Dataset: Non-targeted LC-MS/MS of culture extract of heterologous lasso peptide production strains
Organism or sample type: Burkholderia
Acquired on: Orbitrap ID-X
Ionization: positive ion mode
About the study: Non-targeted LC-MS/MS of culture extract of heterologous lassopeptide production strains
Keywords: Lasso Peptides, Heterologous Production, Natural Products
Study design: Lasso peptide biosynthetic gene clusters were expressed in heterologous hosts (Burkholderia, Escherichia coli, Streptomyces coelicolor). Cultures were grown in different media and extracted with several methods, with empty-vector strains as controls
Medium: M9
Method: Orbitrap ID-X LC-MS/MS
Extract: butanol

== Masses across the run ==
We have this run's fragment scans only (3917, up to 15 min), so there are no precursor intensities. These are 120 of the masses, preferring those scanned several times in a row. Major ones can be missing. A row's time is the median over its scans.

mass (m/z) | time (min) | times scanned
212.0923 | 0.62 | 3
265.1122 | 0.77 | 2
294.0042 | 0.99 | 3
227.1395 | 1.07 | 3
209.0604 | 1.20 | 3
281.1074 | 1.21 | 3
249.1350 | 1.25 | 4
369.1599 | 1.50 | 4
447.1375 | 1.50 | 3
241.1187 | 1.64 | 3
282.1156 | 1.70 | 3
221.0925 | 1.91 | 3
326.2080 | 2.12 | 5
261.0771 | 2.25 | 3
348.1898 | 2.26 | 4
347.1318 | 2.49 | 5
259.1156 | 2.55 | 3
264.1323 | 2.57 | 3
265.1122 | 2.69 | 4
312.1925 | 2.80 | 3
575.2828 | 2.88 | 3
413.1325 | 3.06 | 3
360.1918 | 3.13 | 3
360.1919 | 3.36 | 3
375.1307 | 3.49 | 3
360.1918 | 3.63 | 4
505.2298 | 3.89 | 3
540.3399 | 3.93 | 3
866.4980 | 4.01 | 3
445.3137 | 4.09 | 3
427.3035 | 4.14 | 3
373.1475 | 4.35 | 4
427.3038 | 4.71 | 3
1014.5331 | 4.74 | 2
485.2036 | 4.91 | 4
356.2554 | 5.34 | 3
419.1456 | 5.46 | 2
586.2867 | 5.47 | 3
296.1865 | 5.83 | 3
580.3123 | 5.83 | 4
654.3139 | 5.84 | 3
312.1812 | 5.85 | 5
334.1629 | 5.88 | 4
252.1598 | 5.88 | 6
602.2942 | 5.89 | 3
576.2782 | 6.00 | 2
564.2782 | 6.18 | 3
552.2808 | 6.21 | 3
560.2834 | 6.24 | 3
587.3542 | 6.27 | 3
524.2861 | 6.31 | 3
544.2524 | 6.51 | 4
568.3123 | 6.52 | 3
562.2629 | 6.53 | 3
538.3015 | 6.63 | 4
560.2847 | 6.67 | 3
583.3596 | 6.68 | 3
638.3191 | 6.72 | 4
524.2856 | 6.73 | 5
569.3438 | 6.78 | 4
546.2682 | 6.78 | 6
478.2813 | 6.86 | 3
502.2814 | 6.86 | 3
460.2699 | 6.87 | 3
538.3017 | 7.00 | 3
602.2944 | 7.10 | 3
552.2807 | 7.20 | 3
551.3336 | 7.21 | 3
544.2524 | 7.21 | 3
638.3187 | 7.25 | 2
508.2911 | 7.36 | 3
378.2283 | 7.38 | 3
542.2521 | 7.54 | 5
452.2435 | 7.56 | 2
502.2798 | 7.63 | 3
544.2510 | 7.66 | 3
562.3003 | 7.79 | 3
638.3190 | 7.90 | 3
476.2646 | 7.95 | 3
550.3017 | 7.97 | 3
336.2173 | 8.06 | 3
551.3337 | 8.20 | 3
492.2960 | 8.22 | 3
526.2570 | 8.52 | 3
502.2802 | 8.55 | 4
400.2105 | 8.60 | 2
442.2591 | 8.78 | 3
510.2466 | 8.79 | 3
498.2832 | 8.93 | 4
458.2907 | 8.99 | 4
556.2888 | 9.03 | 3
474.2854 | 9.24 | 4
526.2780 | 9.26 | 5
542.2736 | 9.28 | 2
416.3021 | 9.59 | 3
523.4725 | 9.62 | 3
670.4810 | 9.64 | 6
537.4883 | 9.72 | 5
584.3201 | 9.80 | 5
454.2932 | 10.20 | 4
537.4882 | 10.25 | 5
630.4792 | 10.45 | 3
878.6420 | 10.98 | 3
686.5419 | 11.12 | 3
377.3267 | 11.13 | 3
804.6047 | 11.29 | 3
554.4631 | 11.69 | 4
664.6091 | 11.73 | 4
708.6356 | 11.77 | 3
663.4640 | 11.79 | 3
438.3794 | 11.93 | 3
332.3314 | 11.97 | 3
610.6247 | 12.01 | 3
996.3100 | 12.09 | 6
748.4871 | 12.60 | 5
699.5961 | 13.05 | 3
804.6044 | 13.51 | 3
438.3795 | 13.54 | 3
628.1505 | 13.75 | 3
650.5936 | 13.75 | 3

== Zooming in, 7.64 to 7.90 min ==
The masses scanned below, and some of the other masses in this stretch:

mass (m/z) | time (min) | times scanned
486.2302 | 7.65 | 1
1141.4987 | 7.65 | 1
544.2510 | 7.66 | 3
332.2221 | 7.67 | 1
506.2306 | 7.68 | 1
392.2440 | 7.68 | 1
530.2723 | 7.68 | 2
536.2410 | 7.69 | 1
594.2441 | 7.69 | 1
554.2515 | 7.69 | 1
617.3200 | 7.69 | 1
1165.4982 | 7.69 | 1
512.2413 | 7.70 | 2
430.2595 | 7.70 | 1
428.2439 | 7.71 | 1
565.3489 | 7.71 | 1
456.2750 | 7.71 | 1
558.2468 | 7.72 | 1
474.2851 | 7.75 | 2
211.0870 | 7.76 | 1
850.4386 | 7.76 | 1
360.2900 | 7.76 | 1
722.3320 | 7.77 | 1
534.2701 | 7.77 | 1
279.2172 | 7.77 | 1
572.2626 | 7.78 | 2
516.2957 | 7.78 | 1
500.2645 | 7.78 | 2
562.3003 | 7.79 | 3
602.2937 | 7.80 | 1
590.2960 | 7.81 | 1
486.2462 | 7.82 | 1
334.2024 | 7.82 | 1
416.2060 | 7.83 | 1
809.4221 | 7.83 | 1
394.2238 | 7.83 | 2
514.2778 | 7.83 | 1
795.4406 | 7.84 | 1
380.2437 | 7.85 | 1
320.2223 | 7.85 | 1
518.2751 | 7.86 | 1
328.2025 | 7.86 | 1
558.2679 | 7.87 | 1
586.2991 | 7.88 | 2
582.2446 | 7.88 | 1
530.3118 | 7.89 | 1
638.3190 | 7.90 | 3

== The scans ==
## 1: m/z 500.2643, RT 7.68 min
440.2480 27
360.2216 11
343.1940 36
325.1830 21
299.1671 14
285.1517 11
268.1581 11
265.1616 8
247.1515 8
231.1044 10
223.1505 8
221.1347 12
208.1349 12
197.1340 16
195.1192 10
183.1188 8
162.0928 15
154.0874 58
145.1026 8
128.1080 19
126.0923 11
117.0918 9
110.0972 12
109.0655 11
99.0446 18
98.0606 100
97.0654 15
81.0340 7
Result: Fragments with one fitting formula: 99.0446 C5H7O2+, 98.0606 C5H8NO+, 97.0654 C6H9O+, 81.0340 C5H5O+.

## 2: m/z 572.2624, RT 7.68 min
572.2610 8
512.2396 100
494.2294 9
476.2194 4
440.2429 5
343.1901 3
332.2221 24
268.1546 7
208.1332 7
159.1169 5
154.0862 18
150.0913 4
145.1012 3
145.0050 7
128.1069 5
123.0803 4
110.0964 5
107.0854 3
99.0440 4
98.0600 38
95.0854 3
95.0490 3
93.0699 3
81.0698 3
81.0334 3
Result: Ion C28H43ClNO9+, likely [M+H]+ of C28H42ClNO9; structure open. Estimated probability 0.93.
Assigned peaks:
98.0600: C5H8NO+
110.0964: C7H12N+
128.1069: C7H14NO+
145.0050: C6H6ClO2+
150.0913: C9H12NO+
154.0862: C8H12NO2+
159.1169: C12H15+
208.1332: C12H18NO2+
268.1546: C14H22NO4+
332.2221: C20H30NO3+
440.2429: C26H34NO5+
494.2294: C26H37ClNO6+
512.2396: C26H39ClNO7+
572.2610: C28H43ClNO9+ (precursor)
Possible structures for C28H42ClNO9 [M+H]+ (probability):
Thailanstatin B, CC(=O)OC(C)C=CC(=O)NC1CC(C)C(CC=C(C)C=CC2OC(CC(=O)O)CC(O)(CCl)C2O)OC1C 0.56
something else 0.44

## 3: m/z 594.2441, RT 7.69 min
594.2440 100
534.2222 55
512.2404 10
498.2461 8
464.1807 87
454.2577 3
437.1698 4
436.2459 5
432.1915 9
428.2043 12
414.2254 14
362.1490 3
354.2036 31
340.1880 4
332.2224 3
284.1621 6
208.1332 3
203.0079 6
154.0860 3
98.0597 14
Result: Tentatively Thailanstatin B, CC(=O)OC(C)C=CC(=O)NC1CC(C)C(CC=C(C)C=CC2OC(CC(=O)O)CC(O)(CCl)C2O)OC1C or a related isomer (C28H42ClNO9, [M+Na]+). Estimated probability 0.51.
Assigned peaks:
98.0597: C5H8NO+
203.0079: C6H9ClNaO4+
432.1915: C22H32ClNNaO4+
437.1698: C21H31ClNaO6+
464.1807: C22H32ClNNaO6+
534.2222: C26H38ClNNaO7+
594.2440: C28H42ClNNaO9+ (precursor)
Possible structures for C28H42ClNO9 [M+Na]+ (probability):
Thailanstatin B, CC(=O)OC(C)C=CC(=O)NC1CC(C)C(CC=C(C)C=CC2OC(CC(=O)O)CC(O)(CCl)C2O)OC1C 0.38
something else 0.62

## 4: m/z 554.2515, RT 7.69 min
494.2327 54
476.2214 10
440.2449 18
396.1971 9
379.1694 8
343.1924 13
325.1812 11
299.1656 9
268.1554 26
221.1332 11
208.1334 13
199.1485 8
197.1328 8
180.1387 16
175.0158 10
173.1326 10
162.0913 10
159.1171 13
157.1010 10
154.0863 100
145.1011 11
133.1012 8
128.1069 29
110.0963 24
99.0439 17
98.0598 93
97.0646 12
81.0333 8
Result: Ion C28H41ClNO8+, likely [M+H]+ of C28H40ClNO8; structure open. Estimated probability 0.94.
Assigned peaks:
81.0333: C5H5O+
97.0646: C6H9O+
98.0598: C5H8NO+
99.0439: C5H7O2+
110.0963: C7H12N+
128.1069: C7H14NO+
133.1012: C10H13+
145.1011: C11H13+
154.0863: C8H12NO2+
157.1010: C12H13+
159.1171: C12H15+
162.0913: C10H12NO+
173.1326: C13H17+
175.0158: C7H8ClO3+
180.1387: C11H18NO+
197.1328: C15H17+
199.1485: C15H19+
208.1334: C12H18NO2+
221.1332: C17H17+
268.1554: C14H22NO4+
325.1812: C18H28ClNO2+•
440.2449: C26H34NO5+
476.2214: C26H35ClNO5+

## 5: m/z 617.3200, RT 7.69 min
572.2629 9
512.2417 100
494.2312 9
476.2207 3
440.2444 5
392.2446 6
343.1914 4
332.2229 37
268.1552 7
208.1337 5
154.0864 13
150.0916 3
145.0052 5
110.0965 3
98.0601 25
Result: Fragments with one fitting formula: 154.0864 C8H12NO2+, 98.0601 C5H8NO+.

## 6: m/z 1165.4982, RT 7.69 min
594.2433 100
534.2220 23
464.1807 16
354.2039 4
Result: Elutes with scan 3, and the two masses fit one molecule, C28H42ClNO9, as [M+Na]+ there and [2M+Na]+ here. The ion is then C56H84Cl2N2NaO18+.

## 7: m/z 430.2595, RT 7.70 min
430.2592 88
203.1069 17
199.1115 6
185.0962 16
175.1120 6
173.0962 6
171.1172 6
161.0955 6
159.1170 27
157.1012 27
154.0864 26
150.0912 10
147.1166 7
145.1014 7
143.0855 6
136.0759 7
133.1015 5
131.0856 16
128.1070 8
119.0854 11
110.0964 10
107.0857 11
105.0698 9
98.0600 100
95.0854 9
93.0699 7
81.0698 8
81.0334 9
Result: Composition C25H36NO5+; not identified further. Estimated probability 1.00.
Assigned peaks:
81.0334: C5H5O+
81.0698: C6H9+
93.0699: C7H9+
95.0854: C7H11+
98.0600: C5H8NO+
105.0698: C8H9+
107.0857: C8H11+
110.0964: C7H12N+
119.0854: C9H11+
128.1070: C7H14NO+
131.0856: C10H11+
133.1015: C10H13+
136.0759: C8H10NO+
143.0855: C11H11+
145.1014: C11H13+
147.1166: C11H15+
150.0912: C9H12NO+
154.0864: C8H12NO2+
157.1012: C12H13+
159.1170: C12H15+
161.0955: C11H13O+
171.1172: C13H15+
173.0962: C12H13O+
175.1120: C12H15O+
185.0962: C13H13O+
199.1115: C14H15O+
203.1069: C13H15O2+
430.2592: C25H36NO5+ (precursor)

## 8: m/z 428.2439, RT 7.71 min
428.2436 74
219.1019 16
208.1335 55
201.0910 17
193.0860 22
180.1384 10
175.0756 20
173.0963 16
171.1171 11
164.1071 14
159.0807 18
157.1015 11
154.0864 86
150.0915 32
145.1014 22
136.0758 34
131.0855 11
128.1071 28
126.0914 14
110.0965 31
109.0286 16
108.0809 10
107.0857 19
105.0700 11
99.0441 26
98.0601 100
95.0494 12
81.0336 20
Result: Ion formula probably C25H34NO5+. Estimated probability 0.82.
Assigned peaks:
81.0336: C5H5O+
95.0494: C6H7O+
98.0601: C5H8NO+
99.0441: C5H7O2+
105.0700: C8H9+
107.0857: C8H11+
108.0809: C7H10N+
109.0286: C6H5O2+
110.0965: C7H12N+
126.0914: C7H12NO+
128.1071: C7H14NO+
131.0855: C10H11+
136.0758: C8H10NO+
145.1014: C11H13+
150.0915: C9H12NO+
154.0864: C8H12NO2+
157.1015: C12H13+
159.0807: C11H11O+
164.1071: C10H14NO+
171.1171: C13H15+
173.0963: C12H13O+
175.0756: C11H11O2+
180.1384: C11H18NO+
193.0860: C11H13O3+
201.0910: C13H13O2+
208.1335: C12H18NO2+
219.1019: C13H15O3+
428.2436: C25H34NO5+ (precursor)

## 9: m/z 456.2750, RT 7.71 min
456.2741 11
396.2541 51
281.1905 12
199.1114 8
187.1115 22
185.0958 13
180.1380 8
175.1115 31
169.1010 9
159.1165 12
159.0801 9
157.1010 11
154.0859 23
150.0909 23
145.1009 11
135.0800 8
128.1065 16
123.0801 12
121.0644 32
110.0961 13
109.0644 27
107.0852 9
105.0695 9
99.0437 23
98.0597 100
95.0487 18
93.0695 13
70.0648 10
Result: Composition C27H38NO5+; not identified further. Estimated probability 1.00.
Assigned peaks:
70.0648: C4H8N+
93.0695: C7H9+
95.0487: C6H7O+
98.0597: C5H8NO+
99.0437: C5H7O2+
105.0695: C8H9+
107.0852: C8H11+
109.0644: C7H9O+
110.0961: C7H12N+
121.0644: C8H9O+
123.0801: C8H11O+
128.1065: C7H14NO+
135.0800: C9H11O+
145.1009: C11H13+
150.0909: C9H12NO+
154.0859: C8H12NO2+
157.1010: C12H13+
159.0801: C11H11O+
159.1165: C12H15+
169.1010: C13H13+
175.1115: C12H15O+
180.1380: C11H18NO+
185.0958: C13H13O+
187.1115: C13H15O+
199.1114: C14H15O+
281.1905: C20H25O+
396.2541: C25H34NO3+
456.2741: C27H38NO5+ (precursor)

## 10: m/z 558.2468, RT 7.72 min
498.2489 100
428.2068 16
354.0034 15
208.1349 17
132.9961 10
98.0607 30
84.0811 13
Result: Fragments with one fitting formula: 98.0607 C5H8NO+, 84.0811 C5H10N+.

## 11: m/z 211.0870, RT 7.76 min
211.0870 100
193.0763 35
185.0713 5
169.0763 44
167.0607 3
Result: Level 2: 1-acetyl beta carboline | C13H10N2O | [M+H]+ | CC(=O)c1nccc2c1[nH]c1ccccc12. Class: Alkaloids and derivatives / Harmala alkaloids.
Assigned peaks:
167.0607: C11H7N2+
169.0763: C11H9N2+
185.0713: C11H9N2O+
193.0763: C13H9N2+
211.0870: C13H11N2O+ (precursor)

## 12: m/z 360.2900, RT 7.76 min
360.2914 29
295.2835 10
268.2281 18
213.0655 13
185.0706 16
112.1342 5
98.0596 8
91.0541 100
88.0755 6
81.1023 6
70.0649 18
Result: Composition C23H38NO2+; not identified further. Estimated probability 1.00.
Assigned peaks:
70.0649: C4H8N+
88.0755: C4H10NO+
91.0541: C7H7+
98.0596: C5H8NO+
268.2281: C16H30NO2+
360.2914: C23H38NO2+ (precursor)

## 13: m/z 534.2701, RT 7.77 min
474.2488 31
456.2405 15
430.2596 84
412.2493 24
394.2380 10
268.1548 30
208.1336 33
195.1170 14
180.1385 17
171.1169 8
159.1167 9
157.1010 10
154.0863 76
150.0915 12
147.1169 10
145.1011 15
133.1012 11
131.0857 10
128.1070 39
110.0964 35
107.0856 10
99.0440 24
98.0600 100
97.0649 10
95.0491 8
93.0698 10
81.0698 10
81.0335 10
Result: [M+H-H2O]+ of C28H41NO10; best candidate, uncertain: CC(=O)OC(C)C=CC(=O)NC1CC(C)C(CC=C(C)C=CC2OC(O)(CC(=O)O)CC3(CO3)C2O)OC1C. Estimated probability 0.53.
Assigned peaks:
81.0335: C5H5O+
81.0698: C6H9+
93.0698: C7H9+
95.0491: C6H7O+
97.0649: C6H9O+
98.0600: C5H8NO+
99.0440: C5H7O2+
107.0856: C8H11+
110.0964: C7H12N+
128.1070: C7H14NO+
131.0857: C10H11+
133.1012: C10H13+
145.1011: C11H13+
147.1169: C11H15+
150.0915: C9H12NO+
154.0863: C8H12NO2+
157.1010: C12H13+
159.1167: C12H15+
171.1169: C13H15+
180.1385: C11H18NO+
195.1170: C15H15+
208.1336: C12H18NO2+
268.1548: C14H22NO4+
394.2380: C25H32NO3+
412.2493: C25H34NO4+
430.2596: C25H36NO5+
474.2488: C26H36NO7+
Possible structures (probability):
CC(=O)OC(C)C=CC(=O)NC1CC(C)C(CC=C(C)C=CC2OC(O)(CC(=O)O)CC3(CO3)C2O)OC1C as [M+H-H2O]+ 0.53
CC(=O)OC(C)C=CC(=O)N=C1CC(C)C(CC=C(C)C=CC2OC(CC(=O)O)CC3(CO3)C2O)OC1C as [M+H]+ 0.09
something else 0.38

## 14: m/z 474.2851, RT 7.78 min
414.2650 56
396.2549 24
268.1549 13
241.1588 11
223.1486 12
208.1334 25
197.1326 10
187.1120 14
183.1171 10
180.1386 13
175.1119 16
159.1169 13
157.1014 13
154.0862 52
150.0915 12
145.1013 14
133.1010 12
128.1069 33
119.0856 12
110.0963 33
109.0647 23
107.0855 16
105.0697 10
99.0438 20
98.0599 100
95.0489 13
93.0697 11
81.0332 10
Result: Tentatively CC(=O)OC(C)C=CC(=O)NC1CC(C)C(CC=C(C)C=CC2OC(C)CC3(CO3)C2O)OC1C or a related isomer (C27H41NO7, [M+H-H2O]+). Estimated probability 0.51.
Assigned peaks:
81.0332: C5H5O+
93.0697: C7H9+
95.0489: C6H7O+
98.0599: C5H8NO+
99.0438: C5H7O2+
105.0697: C8H9+
107.0855: C8H11+
109.0647: C7H9O+
110.0963: C7H12N+
119.0856: C9H11+
128.1069: C7H14NO+
133.1010: C10H13+
145.1013: C11H13+
150.0915: C9H12NO+
154.0862: C8H12NO2+
157.1014: C12H13+
159.1169: C12H15+
175.1119: C12H15O+
180.1386: C11H18NO+
183.1171: C14H15+
187.1120: C13H15O+
197.1326: C15H17+
208.1334: C12H18NO2+
223.1486: C17H19+
241.1588: C17H21O+
268.1549: C14H22NO4+
396.2549: C25H34NO3+
414.2650: C25H36NO4+
Possible structures (probability):
CC(=O)OC(C)C=CC(=O)NC1CC(C)C(CC=C(C)C=CC2OC(C)CC3(CO3)C2O)OC1C as [M+H-H2O]+ 0.11
CC(=O)OC(C)C=CC(=O)NC1CC(C)C(CC=C(C)C=CC2CC3(CO3)CC(C)(O)O2)OC1C as [M+H-H2O]+ 0.04
CC(=O)OC(C)C=CC(=O)NC1CC(C)C(CC=C(C)C=CC2CC3(C=C(C)O2)CO3)OC1C as [M+H]+ (in silico) 0.03
something else 0.82

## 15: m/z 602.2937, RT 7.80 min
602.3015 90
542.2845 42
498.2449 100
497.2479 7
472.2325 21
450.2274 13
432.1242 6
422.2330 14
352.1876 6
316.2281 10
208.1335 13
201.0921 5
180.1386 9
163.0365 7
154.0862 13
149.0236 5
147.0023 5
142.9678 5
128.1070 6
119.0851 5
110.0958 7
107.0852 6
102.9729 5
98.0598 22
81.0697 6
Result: Fragments with one fitting formula: 154.0862 C8H12NO2+, 128.1070 C7H14NO+, 119.0851 C9H11+, 110.0958 C7H12N+, 107.0852 C8H11+, 98.0598 C5H8NO+, 81.0697 C6H9+.

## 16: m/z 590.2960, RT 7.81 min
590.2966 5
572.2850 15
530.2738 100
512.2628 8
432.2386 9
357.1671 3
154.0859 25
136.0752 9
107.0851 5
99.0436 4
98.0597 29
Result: Ion formula probably C31H44NO10+. Estimated probability 0.88.
Assigned peaks:
98.0597: C5H8NO+
107.0851: C8H11+
136.0752: C8H10NO+
154.0859: C8H12NO2+
432.2386: C24H34NO6+
512.2628: C29H38NO7+
530.2738: C29H40NO8+
572.2850: C31H42NO9+
590.2966: C31H44NO10+ (precursor)

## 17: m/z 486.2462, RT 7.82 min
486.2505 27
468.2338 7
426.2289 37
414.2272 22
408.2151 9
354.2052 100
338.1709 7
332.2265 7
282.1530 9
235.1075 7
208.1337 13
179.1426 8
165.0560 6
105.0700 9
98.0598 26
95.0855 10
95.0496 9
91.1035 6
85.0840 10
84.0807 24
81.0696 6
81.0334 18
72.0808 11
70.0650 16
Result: Fragments with one fitting formula: 105.0700 C8H9+, 95.0855 C7H11+, 95.0496 C6H7O+, 84.0807 C5H10N+, 81.0696 C6H9+, 81.0334 C5H5O+, 72.0808 C4H10N+, 70.0650 C4H8N+. Often a marker: 84.0807 (lysine or pipecolate immonium), 70.0650 (proline immonium); isomers are possible. Ranked ion formulas (unconfirmed): C25H37NNaO7+ 0.18.

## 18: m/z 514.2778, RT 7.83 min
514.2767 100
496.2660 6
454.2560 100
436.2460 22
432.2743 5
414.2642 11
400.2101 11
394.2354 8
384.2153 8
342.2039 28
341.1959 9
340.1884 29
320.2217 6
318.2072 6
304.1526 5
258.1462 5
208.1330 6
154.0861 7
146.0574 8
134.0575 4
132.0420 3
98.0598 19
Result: Ion C27H41NNaO7+, likely [M+Na]+ of C27H41NO7; structure open. Estimated probability 0.95.
Assigned peaks:
98.0598: C5H8NO+
146.0574: C7H9NNaO+
154.0861: C8H12NO2+
208.1330: C12H18NO2+
258.1462: C14H21NNaO2+
304.1526: C15H23NNaO4+
318.2072: C19H28NO3+
320.2217: C19H30NO3+
340.1884: C19H27NNaO3+
341.1959: C18H29O6+
342.2039: C19H29NNaO3+
394.2354: C23H33NNaO3+
414.2642: C25H36NO4+
432.2743: C25H38NO5+
436.2460: C25H35NNaO4+
454.2560: C25H37NNaO5+
496.2660: C27H39NNaO6+
514.2767: C27H41NNaO7+ (precursor)
Possible structures for C27H41NO7 [M+Na]+ (probability):
CC(=O)OC(C)C=CC(=O)NC1CC(C)C(CC=C(C)C=CC2CC3(CO3)CC(C)(O)O2)OC1C 0.34
CC(=O)OC(C)C=CC(=O)NC1CC(C)C(CC=C(C)C=CC2OC(C)CC3(CO3)C2O)OC1C 0.13
CC(=O)OCC=CC(=O)NC1CC(C)C(CC=C(C)C=CC2OC(C)(C)CC3(CO3)C2O)OC1C 0.06
CC(=O)OC(C)C=CC(=O)NC1CC(C)C(CC=C(C)C=CC2OCCC3(OC3C)C2O)OC1C 0.05
CC(=O)OC(C)C=CC(=O)NC1CCC(CC=C(C)C=CC2OC(C)(C)CC3(CO3)C2O)OC1C 0.05
something else 0.37

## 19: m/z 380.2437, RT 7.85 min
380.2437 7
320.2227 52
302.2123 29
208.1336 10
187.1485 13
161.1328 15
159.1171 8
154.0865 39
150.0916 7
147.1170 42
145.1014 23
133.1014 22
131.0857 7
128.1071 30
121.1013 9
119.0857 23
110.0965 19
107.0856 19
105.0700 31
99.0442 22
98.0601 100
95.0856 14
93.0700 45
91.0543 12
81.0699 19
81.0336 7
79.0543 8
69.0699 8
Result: Ion C21H34NO5+, likely [M+H]+ of C21H33NO5; structure open. Estimated probability 0.86.
Assigned peaks:
69.0699: C5H9+
79.0543: C6H7+
81.0336: C5H5O+
81.0699: C6H9+
91.0543: C7H7+
93.0700: C7H9+
95.0856: C7H11+
98.0601: C5H8NO+
99.0442: C5H7O2+
105.0700: C8H9+
107.0856: C8H11+
110.0965: C7H12N+
119.0857: C9H11+
121.1013: C9H13+
128.1071: C7H14NO+
131.0857: C10H11+
133.1014: C10H13+
145.1014: C11H13+
147.1170: C11H15+
150.0916: C9H12NO+
154.0865: C8H12NO2+
159.1171: C12H15+
161.1328: C12H17+
187.1485: C14H19+
208.1336: C12H18NO2+
302.2123: C19H28NO2+
320.2227: C19H30NO3+
380.2437: C21H34NO5+ (precursor)

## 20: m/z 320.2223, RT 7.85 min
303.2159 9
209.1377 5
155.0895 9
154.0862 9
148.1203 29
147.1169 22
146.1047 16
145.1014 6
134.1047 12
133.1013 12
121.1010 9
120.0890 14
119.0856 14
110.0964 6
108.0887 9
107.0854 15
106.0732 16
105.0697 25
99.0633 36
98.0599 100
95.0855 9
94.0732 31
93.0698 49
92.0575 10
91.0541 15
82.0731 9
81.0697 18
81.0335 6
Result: Composition C19H30NO3+; not identified further. Estimated probability 1.00.
Assigned peaks:
81.0335: C5H5O+
81.0697: C6H9+
91.0541: C7H7+
93.0698: C7H9+
95.0855: C7H11+
98.0599: C5H8NO+
105.0697: C8H9+
107.0854: C8H11+
110.0964: C7H12N+
119.0856: C9H11+
121.1010: C9H13+
133.1013: C10H13+
145.1014: C11H13+
147.1169: C11H15+
154.0862: C8H12NO2+

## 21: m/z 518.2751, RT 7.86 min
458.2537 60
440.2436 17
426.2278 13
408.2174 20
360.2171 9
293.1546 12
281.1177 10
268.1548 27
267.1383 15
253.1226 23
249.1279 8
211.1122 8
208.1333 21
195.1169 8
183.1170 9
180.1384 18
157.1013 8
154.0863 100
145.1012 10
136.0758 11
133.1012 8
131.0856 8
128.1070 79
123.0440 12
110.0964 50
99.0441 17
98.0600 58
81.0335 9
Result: Tentatively Thailanstatin A, CC(=O)OC(C)C=CC(=O)NC1CC(C)C(CC=C(C)C=CC2OC(CC(=O)O)CC3(CO3)C2O)OC1C or a related isomer (C28H41NO9, [M+H-H2O]+). Estimated probability 0.50.
Assigned peaks:
81.0335: C5H5O+
98.0600: C5H8NO+
99.0441: C5H7O2+
110.0964: C7H12N+
123.0440: C7H7O2+
128.1070: C7H14NO+
131.0856: C10H11+
133.1012: C10H13+
136.0758: C8H10NO+
145.1012: C11H13+
154.0863: C8H12NO2+
157.1013: C12H13+
180.1384: C11H18NO+
183.1170: C14H15+
195.1169: C15H15+
208.1333: C12H18NO2+
211.1122: C15H15O+
249.1279: C18H17O+
253.1226: C17H17O2+
267.1383: C18H19O2+
268.1548: C14H22NO4+
281.1177: C18H17O3+
293.1546: C20H21O2+
360.2171: C21H30NO4+
408.2174: C25H30NO4+
426.2278: C25H32NO5+
440.2436: C26H34NO5+
458.2537: C26H36NO6+
Possible structures for C28H41NO9 [M+H-H2O]+ (probability):
Thailanstatin A, CC(=O)OC(C)C=CC(=O)NC1CC(C)C(CC=C(C)C=CC2OC(CC(=O)O)CC3(CO3)C2O)OC1C 0.20
CC(=O)OC(C)C=CC(=O)NC1CC(C)C(CC=C(C)C=CC2CC3(CO3)CC(O)(CC(=O)O)O2)OC1C 0.06
something else 0.74

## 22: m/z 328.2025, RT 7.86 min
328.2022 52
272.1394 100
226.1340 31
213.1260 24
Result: Ion C19H26N3O2+, likely [M+H]+ of C19H25N3O2; structure open. Estimated probability 0.72.
Assigned peaks:
213.1260: C13H15N3+•
226.1340: C14H16N3+
272.1394: C15H18N3O2+
328.2022: C19H26N3O2+ (precursor)

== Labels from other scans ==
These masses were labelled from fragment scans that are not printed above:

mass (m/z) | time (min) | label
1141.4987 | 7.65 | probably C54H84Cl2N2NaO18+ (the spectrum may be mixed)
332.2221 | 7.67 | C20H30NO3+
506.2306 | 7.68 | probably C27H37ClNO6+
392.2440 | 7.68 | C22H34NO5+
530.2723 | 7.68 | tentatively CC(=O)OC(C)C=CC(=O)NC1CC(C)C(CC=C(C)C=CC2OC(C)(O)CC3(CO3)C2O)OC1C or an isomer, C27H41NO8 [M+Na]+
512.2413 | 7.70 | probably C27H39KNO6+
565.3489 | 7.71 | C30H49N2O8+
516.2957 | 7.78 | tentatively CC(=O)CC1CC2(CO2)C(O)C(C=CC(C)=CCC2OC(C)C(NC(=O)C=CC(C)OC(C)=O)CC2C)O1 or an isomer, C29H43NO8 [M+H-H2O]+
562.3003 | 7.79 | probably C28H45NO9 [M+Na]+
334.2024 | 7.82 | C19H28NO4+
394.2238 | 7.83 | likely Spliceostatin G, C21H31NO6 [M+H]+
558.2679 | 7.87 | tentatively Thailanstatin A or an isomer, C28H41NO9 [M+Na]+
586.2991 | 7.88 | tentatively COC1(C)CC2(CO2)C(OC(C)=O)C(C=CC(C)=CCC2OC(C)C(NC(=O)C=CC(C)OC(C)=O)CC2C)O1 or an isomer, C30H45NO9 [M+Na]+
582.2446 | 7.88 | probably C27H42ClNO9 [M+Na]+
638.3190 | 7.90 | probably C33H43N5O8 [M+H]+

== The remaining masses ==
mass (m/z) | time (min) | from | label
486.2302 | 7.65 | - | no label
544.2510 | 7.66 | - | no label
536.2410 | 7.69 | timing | probably [M+H-H2O]+ of the molecule that gives 554.2515 (C28H40ClNO8)
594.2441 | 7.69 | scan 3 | tentatively Thailanstatin B or an isomer, C28H42ClNO9 [M+Na]+
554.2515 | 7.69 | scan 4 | probably C28H40ClNO8 [M+H]+
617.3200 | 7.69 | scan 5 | no label
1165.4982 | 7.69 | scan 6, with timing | probably [2M+Na]+ of the molecule that gives 594.2441 (tentatively Thailanstatin B or an isomer)
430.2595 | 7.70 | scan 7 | C25H36NO5+
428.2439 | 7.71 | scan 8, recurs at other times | tentatively C25H34NO5+ (perhaps background, or a peak's tail)
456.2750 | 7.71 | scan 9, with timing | probably [M+H-2H2O]+ of the molecule that gives 474.2851 (C27H41NO7)
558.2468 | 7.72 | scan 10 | no label
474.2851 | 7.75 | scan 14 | tentatively CC(=O)OC(C)C=CC(=O)NC1CC(C)C(CC=C(C)C=CC2OC(C)CC3(CO3)C2O)OC1C or an isomer, C27H41NO7 [M+H-H2O]+
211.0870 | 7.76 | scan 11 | putatively 1-acetyl beta carboline, C13H10N2O [M+H]+
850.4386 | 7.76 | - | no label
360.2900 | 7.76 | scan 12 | C23H38NO2+
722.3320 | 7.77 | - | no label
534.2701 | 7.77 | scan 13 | tentatively CC(=O)OC(C)C=CC(=O)NC1CC(C)C(CC=C(C)C=CC2OC(O)(CC(=O)O)CC3(CO3)C2O)OC1C, C28H41NO10 [M+H-H2O]+
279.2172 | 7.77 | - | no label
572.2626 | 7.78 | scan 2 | probably C28H42ClNO9 [M+H]+
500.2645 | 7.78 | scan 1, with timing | probably [M+H-2H2O]+ of the molecule that gives 518.2751 (tentatively Thailanstatin A or an isomer)
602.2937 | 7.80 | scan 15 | no label
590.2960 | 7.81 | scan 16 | tentatively C31H44NO10+
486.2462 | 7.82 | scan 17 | no label
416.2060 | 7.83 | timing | probably [M+Na]+ of the molecule that gives 394.2238 (likely Spliceostatin G)
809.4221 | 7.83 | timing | probably [2M+Na]+ of the molecule that gives 394.2238 (likely Spliceostatin G)
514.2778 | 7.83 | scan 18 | probably C27H41NO7 [M+Na]+
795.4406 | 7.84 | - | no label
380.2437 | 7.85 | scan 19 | probably C21H33NO5 [M+H]+
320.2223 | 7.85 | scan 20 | C19H30NO3+
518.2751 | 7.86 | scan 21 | tentatively Thailanstatin A or an isomer, C28H41NO9 [M+H-H2O]+
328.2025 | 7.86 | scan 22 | probably C19H25N3O2 [M+H]+
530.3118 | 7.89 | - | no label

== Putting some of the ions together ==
- At 7.69 min, 2 masses probably come from one molecule, tentatively Thailanstatin B or an isomer (C28H42ClNO9): 594.2441 [M+Na]+ and 1165.4982 [2M+Na]+.
- At 7.69 min, 2 masses probably come from one molecule, C28H40ClNO8: 554.2515 [M+H]+ and 536.2410 [M+H-H2O]+.
- At 7.75 min, 2 masses probably come from one molecule, tentatively CC(=O)OC(C)C=CC(=O)NC1CC(C)C(CC=C(C)C=CC2OC(C)CC3(CO3)C2O)OC1C or an isomer (C27H41NO7): 474.2851 [M+H-H2O]+ and 456.2750 [M+H-2H2O]+.
- At 7.83 min, 3 masses probably come from one molecule, likely Spliceostatin G (C21H31NO6): 394.2238 [M+H]+, 416.2060 [M+Na]+ and 809.4221 [2M+Na]+.
- At 7.86 min, 2 masses probably come from one molecule, tentatively Thailanstatin A or an isomer (C28H41NO9): 518.2751 [M+H-H2O]+ and 500.2645 [M+H-2H2O]+.